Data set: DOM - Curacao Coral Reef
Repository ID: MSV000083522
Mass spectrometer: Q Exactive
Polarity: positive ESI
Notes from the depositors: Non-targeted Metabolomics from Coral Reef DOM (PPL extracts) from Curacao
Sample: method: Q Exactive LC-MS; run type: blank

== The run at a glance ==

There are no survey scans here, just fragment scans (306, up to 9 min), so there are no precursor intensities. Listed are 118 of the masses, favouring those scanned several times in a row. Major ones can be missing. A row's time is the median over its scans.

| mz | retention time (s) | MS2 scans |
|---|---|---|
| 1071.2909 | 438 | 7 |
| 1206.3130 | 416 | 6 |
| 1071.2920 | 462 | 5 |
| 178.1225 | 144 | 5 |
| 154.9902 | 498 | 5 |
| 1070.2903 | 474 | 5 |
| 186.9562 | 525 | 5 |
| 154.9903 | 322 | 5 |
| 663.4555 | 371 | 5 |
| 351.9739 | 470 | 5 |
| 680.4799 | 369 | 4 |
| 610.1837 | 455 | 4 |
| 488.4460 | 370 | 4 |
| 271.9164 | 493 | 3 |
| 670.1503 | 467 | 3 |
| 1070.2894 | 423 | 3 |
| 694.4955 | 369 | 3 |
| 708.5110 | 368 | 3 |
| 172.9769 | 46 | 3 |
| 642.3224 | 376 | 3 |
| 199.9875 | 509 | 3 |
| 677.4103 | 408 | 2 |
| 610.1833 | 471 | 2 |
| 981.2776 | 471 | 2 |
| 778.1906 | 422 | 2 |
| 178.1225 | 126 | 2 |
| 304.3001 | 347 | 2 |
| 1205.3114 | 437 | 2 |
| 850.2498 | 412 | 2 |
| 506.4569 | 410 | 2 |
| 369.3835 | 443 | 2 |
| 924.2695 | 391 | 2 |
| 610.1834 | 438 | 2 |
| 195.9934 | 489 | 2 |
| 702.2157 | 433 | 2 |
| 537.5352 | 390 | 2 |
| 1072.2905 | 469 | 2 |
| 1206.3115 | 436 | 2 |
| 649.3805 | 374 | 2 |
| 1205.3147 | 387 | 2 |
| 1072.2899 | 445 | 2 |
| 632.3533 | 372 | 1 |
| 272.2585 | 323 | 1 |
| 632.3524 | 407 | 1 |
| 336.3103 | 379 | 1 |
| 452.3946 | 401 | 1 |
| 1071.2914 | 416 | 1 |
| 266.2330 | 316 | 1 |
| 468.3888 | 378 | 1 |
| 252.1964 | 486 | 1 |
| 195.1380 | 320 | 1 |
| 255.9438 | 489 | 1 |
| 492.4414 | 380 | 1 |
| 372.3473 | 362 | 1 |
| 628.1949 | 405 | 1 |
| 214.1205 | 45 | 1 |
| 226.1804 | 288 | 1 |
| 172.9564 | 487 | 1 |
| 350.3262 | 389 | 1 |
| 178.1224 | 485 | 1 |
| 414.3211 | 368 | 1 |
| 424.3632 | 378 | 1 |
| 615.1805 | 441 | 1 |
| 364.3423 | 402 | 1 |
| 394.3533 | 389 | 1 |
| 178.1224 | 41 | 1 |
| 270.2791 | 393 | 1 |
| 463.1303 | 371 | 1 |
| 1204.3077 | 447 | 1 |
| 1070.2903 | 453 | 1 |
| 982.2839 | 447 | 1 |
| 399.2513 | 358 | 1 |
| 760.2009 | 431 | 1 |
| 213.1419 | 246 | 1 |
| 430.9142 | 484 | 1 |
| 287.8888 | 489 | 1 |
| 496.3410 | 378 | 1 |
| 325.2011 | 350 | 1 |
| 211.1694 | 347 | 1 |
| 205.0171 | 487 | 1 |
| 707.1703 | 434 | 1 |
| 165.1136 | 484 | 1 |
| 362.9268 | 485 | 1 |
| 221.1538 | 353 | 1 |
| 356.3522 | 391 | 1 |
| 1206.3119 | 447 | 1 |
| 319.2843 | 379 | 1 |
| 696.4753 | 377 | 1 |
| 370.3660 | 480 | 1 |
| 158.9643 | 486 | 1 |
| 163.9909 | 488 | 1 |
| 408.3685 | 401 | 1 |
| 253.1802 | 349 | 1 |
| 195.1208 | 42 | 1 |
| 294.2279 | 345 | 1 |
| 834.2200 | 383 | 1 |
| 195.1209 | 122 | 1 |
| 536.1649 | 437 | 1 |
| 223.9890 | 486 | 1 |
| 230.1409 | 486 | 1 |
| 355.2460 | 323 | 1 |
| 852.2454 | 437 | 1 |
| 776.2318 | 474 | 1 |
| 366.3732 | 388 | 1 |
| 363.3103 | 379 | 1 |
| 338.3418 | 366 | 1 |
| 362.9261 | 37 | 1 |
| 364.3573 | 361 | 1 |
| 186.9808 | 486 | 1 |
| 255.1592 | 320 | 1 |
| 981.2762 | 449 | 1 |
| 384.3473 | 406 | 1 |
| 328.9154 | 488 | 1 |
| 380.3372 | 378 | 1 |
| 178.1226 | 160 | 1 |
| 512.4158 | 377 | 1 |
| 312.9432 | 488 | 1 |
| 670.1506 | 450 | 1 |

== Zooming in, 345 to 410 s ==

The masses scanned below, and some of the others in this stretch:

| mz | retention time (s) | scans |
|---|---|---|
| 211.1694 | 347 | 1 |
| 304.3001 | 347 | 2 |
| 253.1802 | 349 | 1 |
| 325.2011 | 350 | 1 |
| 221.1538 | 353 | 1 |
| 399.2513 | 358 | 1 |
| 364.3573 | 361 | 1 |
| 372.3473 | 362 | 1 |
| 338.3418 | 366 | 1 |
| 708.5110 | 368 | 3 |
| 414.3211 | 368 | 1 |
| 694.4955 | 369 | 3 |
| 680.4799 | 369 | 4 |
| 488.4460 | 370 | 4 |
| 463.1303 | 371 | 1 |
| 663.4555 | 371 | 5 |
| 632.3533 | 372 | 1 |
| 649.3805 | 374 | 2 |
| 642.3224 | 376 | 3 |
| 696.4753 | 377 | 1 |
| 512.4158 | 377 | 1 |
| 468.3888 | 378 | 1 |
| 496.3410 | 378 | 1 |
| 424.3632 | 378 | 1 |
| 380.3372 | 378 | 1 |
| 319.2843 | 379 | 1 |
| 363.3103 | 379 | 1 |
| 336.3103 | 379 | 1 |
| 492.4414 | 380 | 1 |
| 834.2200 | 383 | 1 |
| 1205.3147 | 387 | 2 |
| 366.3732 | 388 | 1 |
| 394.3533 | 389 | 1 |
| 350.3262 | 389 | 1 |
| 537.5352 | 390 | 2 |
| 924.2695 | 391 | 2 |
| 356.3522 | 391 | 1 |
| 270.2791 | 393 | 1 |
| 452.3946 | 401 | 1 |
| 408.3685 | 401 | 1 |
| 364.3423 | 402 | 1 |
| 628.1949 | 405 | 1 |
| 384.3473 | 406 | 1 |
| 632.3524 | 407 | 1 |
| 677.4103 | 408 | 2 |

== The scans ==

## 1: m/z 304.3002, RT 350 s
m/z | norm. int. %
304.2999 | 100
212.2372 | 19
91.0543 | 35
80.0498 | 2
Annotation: Ion C21H38N+, likely [M]+ of C21H38N; structure open. Class: Benzene and substituted derivatives.
Peak formulas, by exact mass:
- 304.2999 C21H38N+ (precursor)
- 212.2372 C14H30N+ loss of C7H8
- 91.0543 C7H7+
- 80.0498 C5H6N+

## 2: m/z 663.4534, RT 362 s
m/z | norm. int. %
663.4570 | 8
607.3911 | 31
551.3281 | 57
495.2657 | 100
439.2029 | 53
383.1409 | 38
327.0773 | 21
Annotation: Putatively Tris(2,4-di-tert-butylphenyl)phosphate (C42H63O4P, [M+H]+): CC(C)(C)c1ccc(OP(=O)(Oc2ccc(C(C)(C)C)cc2C(C)(C)C)Oc2ccc(C(C)(C)C)cc2C(C)(C)C)c(C(C)(C)C)c1. Belongs to Organic acids and derivatives > Organic phosphoric acids and derivatives.
Peak formulas, by exact mass:
- 663.4570 C42H64O4P+ (precursor)
- 607.3911 C38H56O4P+ loss of C4H8
- 551.3281 C34H48O4P+
- 495.2657 C30H40O4P+
- 439.2029 C26H32O4P+
- 383.1409 C22H24O4P+

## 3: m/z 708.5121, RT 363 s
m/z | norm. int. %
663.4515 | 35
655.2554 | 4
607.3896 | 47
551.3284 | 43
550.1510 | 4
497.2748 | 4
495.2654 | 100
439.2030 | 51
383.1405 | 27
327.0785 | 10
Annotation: Tentative formulas, best first: C44H71NO4P+, score 0.20.

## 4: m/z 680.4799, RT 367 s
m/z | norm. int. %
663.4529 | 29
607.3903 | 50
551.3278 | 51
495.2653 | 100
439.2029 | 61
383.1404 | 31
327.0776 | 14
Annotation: Elutes with scan 2, and the two masses fit one molecule, C42H63O4P, as [M+H]+ there and [M+NH4]+ here. Likely Tris(2,4-di-tert-butylphenyl)phosphate, CC(C)(C)c1ccc(OP(=O)(Oc2ccc(C(C)(C)C)cc2C(C)(C)C)Oc2ccc(C(C)(C)C)cc2C(C)(C)C)c(C(C)(C)C)c1 (C42H63O4P, [M+NH4]+). Class: Organic phosphoric acids and derivatives.
Peak formulas, by exact mass:
- 663.4529 C42H64O4P+ loss of NH3
- 607.3903 C38H56O4P+ loss of C4H11N
- 551.3278 C34H48O4P+
- 495.2653 C30H40O4P+
- 439.2029 C26H32O4P+
- 383.1404 C22H24O4P+
- 327.0776 C18H16O4P+
Structure candidates for C42H63O4P [M+NH4]+, most likely first:
- Tris(2,4-di-tert-butylphenyl)phosphate, CC(C)(C)c1ccc(OP(=O)(Oc2ccc(C(C)(C)C)cc2C(C)(C)C)Oc2ccc(C(C)(C)C)cc2C(C)(C)C)c(C(C)(C)C)c1 (0.84)
- something else (0.16)

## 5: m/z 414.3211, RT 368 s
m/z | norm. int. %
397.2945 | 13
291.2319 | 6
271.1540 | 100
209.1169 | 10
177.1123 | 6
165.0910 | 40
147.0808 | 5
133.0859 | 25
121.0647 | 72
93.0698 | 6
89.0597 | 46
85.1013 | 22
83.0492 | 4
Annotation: Ion C23H44NO5+, likely [M+NH4]+ of C23H40O5; structure open.
Peak formulas, by exact mass:
- 397.2945 C23H41O5+ loss of NH3
- 271.1540 C14H23O5+
- 209.1169 C12H17O3+
- 165.0910 C10H13O2+
- 147.0808 C10H11O+
- 121.0647 C8H9O+
- 93.0698 C7H9+
- 85.1013 C6H13+
- 83.0492 C5H7O+

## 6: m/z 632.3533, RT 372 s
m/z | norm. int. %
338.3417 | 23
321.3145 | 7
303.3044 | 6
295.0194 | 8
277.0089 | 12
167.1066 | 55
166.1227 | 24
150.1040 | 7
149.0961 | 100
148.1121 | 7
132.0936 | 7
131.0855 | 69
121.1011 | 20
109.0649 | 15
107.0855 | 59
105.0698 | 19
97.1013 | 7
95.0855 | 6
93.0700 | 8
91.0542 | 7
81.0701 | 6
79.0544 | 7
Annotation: Tentative formulas, best first: C29H56NNaO10P+, score 0.08.

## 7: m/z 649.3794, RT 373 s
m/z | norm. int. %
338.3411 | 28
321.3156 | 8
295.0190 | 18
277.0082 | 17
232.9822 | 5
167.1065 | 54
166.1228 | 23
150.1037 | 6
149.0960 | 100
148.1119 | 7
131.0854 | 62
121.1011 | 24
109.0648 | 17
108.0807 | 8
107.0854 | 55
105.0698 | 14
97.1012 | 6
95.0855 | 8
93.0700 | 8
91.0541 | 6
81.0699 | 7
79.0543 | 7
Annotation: Unknown.

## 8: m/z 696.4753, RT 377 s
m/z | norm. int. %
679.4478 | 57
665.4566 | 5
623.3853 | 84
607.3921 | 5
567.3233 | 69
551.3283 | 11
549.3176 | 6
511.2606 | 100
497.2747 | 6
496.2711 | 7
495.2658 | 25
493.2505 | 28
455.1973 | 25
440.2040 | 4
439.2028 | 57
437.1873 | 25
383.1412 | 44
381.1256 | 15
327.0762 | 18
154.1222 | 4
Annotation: Tentative composition C42H67NO5P+.
Peak formulas, by exact mass:
- 679.4478 C42H64O5P+ loss of NH3
- 623.3853 C38H56O5P+ loss of C4H11N
- 607.3921 C38H56O4P+ loss of C4H11NO
- 567.3233 C34H48O5P+
- 551.3283 C34H48O4P+
- 511.2606 C30H40O5P+
- 495.2658 C30H40O4P+
- 455.1973 C26H32O5P+
- 439.2028 C26H32O4P+
- 383.1412 C22H24O4P+
- 381.1256 C22H22O4P+
- 154.1222 C9H16NO+

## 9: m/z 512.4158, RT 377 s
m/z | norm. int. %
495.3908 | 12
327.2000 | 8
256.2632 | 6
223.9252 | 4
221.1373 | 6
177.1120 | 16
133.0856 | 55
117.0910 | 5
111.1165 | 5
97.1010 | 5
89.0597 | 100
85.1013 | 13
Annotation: Tentatively Dodecylheptaglycol, CCCCCCCCCCCCOCCOCCOCCOCCOCCOCCOCCO or a related isomer (C26H54O8, [M+NH4]+). Class: Organooxygen compounds.
Peak formulas, by exact mass:
- 495.3908 C26H55O8+ loss of NH3
- 256.2632 C16H34NO+
- 177.1120 C8H17O4+
- 133.0856 C6H13O3+
- 117.0910 C6H13O2+
- 111.1165 C8H15+
- 97.1010 C7H13+
- 89.0597 C4H9O2+
- 85.1013 C6H13+

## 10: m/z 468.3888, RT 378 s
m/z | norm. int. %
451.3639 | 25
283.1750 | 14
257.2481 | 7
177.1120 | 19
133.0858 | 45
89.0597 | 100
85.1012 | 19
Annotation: Ion C24H54NO7+, likely [M+NH4]+ of C24H50O7; structure open. Class: Organooxygen compounds.
Peak formulas, by exact mass:
- 451.3639 C24H51O7+ loss of NH3
- 283.1750 C12H27O7+
- 257.2481 C16H33O2+
- 85.1012 C6H13+
Structure candidates for C24H50O7 [M+NH4]+, most likely first:
- Hexaethylene glycol monododecyl ether, CCCCCCCCCCCCOCCOCCOCCOCCOCCOCCO (0.38)
- CCCCCCCCCCC(C)OCCOCCOCCOCCOCCOCCO (in silico) (0.05)
- something else (0.57)

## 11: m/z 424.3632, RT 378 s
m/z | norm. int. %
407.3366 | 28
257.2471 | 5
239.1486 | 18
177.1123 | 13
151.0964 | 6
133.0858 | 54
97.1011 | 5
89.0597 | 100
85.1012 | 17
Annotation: [M+NH4]+ of C22H46O6; probably Laureth-5, CCCCCCCCCCCCOCCOCCOCCOCCOCCO or a near isomer. Class: Organooxygen compounds.
Peak formulas, by exact mass:
- 407.3366 C22H47O6+ loss of NH3
- 239.1486 C10H23O6+
- 151.0964 C6H15O4+
- 97.1011 C7H13+
- 85.1012 C6H13+

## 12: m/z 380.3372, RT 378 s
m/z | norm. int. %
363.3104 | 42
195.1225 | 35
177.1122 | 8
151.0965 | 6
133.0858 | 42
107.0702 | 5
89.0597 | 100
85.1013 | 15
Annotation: [M+NH4]+ of C20H42O5; probably 3,6,9,12-Tetraoxatetracosan-1-ol, CCCCCCCCCCCCOCCOCCOCCOCCO or a near isomer. Class: Organooxygen compounds.
Peak formulas, by exact mass:
- 363.3104 C20H43O5+ loss of NH3
- 195.1225 C8H19O5+
- 151.0965 C6H15O4+
- 107.0702 C4H11O3+
- 85.1013 C6H13+

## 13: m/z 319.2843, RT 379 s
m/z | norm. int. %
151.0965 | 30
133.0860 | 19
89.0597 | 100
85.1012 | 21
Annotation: [M+H]+ of C18H38O4; probably Triethylene Glycol Monododecyl Ether, CCCCCCCCCCCCOCCOCCOCCO or a near isomer. Class: Organooxygen compounds.
Peak formulas, by exact mass:
- 151.0965 C6H15O4+
- 85.1012 C6H13+

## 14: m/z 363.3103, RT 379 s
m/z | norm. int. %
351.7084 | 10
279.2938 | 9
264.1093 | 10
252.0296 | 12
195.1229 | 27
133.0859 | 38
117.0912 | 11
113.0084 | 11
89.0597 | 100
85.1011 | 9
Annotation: Elutes with scan 12, and the two masses fit one molecule, C20H42O5, as [M+NH4]+ there and [M+H]+ here. Tentatively 3,6,9,12-Tetraoxatetracosan-1-ol, CCCCCCCCCCCCOCCOCCOCCOCCO or a related isomer (C20H42O5, [M+H]+). Class: Organooxygen compounds.
Peak formulas, by exact mass:
- 195.1229 C8H19O5+
- 117.0912 C6H13O2+
- 85.1011 C6H13+
Structure candidates for C20H42O5 [M+H]+, most likely first:
- 3,6,9,12-Tetraoxatetracosan-1-ol, CCCCCCCCCCCCOCCOCCOCCOCCO (0.38)
- something else (0.62)

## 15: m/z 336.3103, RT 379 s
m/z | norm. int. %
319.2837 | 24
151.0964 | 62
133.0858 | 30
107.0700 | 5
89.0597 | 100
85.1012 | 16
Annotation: Elutes with scan 13, and together they fit one molecule, C18H38O4, as [M+H]+ there and [M+NH4]+ here. [M+NH4]+ of C18H38O4; probably Triethylene Glycol Monododecyl Ether, CCCCCCCCCCCCOCCOCCOCCO or a near isomer. Class: Organooxygen compounds.
Peak formulas, by exact mass:
- 319.2837 C18H39O4+ loss of NH3
- 151.0964 C6H15O4+
- 107.0700 C4H11O3+
- 85.1012 C6H13+

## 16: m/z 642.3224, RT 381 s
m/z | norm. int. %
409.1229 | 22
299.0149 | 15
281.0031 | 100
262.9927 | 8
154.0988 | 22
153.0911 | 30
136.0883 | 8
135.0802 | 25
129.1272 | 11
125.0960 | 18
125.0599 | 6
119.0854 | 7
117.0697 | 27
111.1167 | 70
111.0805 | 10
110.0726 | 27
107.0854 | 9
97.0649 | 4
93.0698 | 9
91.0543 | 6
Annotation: No annotation.

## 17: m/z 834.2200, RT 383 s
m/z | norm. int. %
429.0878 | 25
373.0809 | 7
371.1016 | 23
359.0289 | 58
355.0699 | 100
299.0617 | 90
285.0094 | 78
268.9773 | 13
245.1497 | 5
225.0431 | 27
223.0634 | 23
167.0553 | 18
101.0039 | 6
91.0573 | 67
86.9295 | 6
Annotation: Reads as siloxane background ion.

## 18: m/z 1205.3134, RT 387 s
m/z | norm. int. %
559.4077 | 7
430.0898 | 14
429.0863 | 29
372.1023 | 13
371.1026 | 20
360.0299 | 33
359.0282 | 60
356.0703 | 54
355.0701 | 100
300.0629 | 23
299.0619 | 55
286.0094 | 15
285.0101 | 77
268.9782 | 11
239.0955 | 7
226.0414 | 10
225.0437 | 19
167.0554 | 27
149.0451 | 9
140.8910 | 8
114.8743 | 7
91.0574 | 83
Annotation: Reads as siloxane background ion.

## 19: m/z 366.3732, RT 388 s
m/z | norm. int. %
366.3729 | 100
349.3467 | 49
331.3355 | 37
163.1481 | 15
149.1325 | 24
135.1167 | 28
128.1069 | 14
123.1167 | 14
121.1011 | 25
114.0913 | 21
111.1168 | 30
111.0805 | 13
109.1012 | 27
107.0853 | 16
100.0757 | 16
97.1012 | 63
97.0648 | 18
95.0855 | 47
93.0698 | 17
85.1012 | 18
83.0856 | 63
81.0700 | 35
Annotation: Ion C24H48NO+, likely [M+H]+ of C24H47NO; structure open. Class: Fatty Acyls.
Peak formulas, by exact mass:
- 366.3729 C24H48NO+ (precursor)
- 349.3467 C24H45O+ loss of NH3
- 331.3355 C24H43+ loss of H2O + NH3
- 163.1481 C12H19+
- 149.1325 C11H17+
- 135.1167 C10H15+
- 128.1069 C7H14NO+
- 123.1167 C9H15+
- 121.1011 C9H13+
- 114.0913 C6H12NO+
- 111.1168 C8H15+
- 111.0805 C7H11O+
- 109.1012 C8H13+
- 107.0853 C8H11+
- 100.0757 C5H10NO+
- 97.1012 C7H13+
- 97.0648 C6H9O+
- 95.0855 C7H11+
- 93.0698 C7H9+
- 85.1012 C6H13+
- 83.0856 C6H11+
- 81.0700 C6H9+

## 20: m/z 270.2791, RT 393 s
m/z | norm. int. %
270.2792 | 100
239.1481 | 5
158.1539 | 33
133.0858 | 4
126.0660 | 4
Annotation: Ion C17H36NO+, likely [M+H]+ of C17H35NO; structure open.
Peak formulas, by exact mass:
- 270.2792 C17H36NO+ (precursor)
- 158.1539 C9H20NO+

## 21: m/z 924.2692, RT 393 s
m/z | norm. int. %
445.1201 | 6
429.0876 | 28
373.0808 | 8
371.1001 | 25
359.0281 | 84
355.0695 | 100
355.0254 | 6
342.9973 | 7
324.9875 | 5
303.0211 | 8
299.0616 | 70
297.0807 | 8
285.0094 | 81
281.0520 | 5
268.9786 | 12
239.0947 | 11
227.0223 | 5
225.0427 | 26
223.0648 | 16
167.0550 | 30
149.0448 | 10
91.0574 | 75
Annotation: Reads as siloxane background ion.

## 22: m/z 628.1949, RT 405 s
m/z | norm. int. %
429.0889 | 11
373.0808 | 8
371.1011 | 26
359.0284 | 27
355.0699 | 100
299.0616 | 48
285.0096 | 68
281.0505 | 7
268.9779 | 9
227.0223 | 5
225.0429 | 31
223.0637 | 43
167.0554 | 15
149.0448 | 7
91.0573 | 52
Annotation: Reads as siloxane background ion.

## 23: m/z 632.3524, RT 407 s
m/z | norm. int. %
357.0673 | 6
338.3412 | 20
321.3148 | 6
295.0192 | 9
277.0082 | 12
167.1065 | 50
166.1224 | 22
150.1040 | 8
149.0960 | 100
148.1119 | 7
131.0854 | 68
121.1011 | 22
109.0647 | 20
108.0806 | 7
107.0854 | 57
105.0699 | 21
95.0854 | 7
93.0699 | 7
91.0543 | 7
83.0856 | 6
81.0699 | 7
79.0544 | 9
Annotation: Unknown.

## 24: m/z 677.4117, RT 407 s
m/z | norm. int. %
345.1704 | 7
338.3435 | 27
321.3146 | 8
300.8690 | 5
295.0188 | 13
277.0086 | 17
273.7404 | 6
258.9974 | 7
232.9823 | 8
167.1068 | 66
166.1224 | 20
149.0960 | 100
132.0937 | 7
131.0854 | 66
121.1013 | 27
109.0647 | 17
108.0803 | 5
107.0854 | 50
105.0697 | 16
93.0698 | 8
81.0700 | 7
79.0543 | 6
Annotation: Not annotated.

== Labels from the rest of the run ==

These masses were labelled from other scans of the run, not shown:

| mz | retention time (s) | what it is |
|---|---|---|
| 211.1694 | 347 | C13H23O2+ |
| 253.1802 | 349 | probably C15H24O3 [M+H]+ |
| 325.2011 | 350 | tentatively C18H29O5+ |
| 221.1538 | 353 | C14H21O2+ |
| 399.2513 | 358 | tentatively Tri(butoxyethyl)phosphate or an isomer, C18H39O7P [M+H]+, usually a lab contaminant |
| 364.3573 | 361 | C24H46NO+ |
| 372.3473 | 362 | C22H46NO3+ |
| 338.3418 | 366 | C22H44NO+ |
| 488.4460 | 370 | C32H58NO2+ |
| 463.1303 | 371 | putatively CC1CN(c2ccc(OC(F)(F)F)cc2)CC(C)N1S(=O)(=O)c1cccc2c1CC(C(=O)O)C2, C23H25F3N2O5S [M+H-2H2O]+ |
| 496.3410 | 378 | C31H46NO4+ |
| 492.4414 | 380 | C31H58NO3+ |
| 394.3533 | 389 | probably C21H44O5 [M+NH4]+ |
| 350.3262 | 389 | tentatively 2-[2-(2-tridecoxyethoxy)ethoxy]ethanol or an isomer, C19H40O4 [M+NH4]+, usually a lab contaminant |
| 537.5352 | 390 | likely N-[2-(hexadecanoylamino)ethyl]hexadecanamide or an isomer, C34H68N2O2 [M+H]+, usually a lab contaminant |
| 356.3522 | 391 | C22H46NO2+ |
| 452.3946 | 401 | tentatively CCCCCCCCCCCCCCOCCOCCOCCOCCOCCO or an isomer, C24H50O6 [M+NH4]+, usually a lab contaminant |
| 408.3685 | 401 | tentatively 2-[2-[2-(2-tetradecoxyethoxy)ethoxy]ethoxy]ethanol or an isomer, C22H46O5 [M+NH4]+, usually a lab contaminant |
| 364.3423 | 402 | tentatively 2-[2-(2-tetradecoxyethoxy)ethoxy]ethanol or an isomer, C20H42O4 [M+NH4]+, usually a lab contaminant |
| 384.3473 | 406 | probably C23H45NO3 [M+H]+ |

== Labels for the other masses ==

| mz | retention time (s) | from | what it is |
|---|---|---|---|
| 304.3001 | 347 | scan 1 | probably C21H38N [M]+ |
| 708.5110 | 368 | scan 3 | not assigned |
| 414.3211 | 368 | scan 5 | probably C23H40O5 [M+NH4]+ |
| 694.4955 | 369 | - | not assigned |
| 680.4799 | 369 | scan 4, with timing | probably [M+NH4]+ of the molecule that gives 663.4555 (putatively Tris(2,4-di-tert-butylphenyl)phosphate), usually a lab contaminant |
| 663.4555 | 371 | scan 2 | putatively Tris(2,4-di-tert-butylphenyl)phosphate, C42H63O4P [M+H]+, usually a lab contaminant |
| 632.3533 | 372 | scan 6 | not assigned |
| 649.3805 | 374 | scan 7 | not assigned |
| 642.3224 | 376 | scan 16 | not assigned |
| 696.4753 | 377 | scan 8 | tentatively C42H67NO5P+ |
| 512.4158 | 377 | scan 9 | tentatively Dodecylheptaglycol or an isomer, C26H54O8 [M+NH4]+, usually a lab contaminant |
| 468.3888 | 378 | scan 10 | probably C24H50O7 [M+NH4]+, in a PEG-type series, so probably a contaminant |
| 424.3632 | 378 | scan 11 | likely Laureth-5 or an isomer, C22H46O6 [M+NH4]+, usually a lab contaminant |
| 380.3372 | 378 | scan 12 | likely 3,6,9,12-Tetraoxatetracosan-1-ol or an isomer, C20H42O5 [M+NH4]+, usually a lab contaminant |
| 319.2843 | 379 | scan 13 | likely Triethylene Glycol Monododecyl Ether or an isomer, C18H38O4 [M+H]+, usually a lab contaminant |
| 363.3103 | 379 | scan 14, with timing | probably [M+H]+ of the molecule that gives 380.3372 (likely 3,6,9,12-Tetraoxatetracosan-1-ol or an isomer), usually a lab contaminant |
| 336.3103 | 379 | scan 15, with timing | probably [M+NH4]+ of the molecule that gives 319.2843 (likely Triethylene Glycol Monododecyl Ether or an isomer), usually a lab contaminant |
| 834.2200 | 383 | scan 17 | probably a siloxane background ion |
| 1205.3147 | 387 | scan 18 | probably a siloxane background ion |
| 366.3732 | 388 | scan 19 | probably C24H47NO [M+H]+ |
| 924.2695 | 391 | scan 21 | probably a siloxane background ion |
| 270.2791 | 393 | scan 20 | probably C17H35NO [M+H]+ |
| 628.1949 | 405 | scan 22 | probably a siloxane background ion |
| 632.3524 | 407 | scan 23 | not assigned |
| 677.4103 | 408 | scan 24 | not assigned |

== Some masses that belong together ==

- At 371 s, 2 masses probably come from one molecule, putatively Tris(2,4-di-tert-butylphenyl)phosphate (C42H63O4P), usually a lab contaminant: 663.4555 [M+H]+ and 680.4799 [M+NH4]+.
- At 378 s, 2 masses probably come from one molecule, likely 3,6,9,12-Tetraoxatetracosan-1-ol or an isomer (C20H42O5), usually a lab contaminant: 380.3372 [M+NH4]+ and 363.3103 [M+H]+.
- At 379 s, 2 masses probably come from one molecule, likely Triethylene Glycol Monododecyl Ether or an isomer (C18H38O4), usually a lab contaminant: 319.2843 [M+H]+ and 336.3103 [M+NH4]+.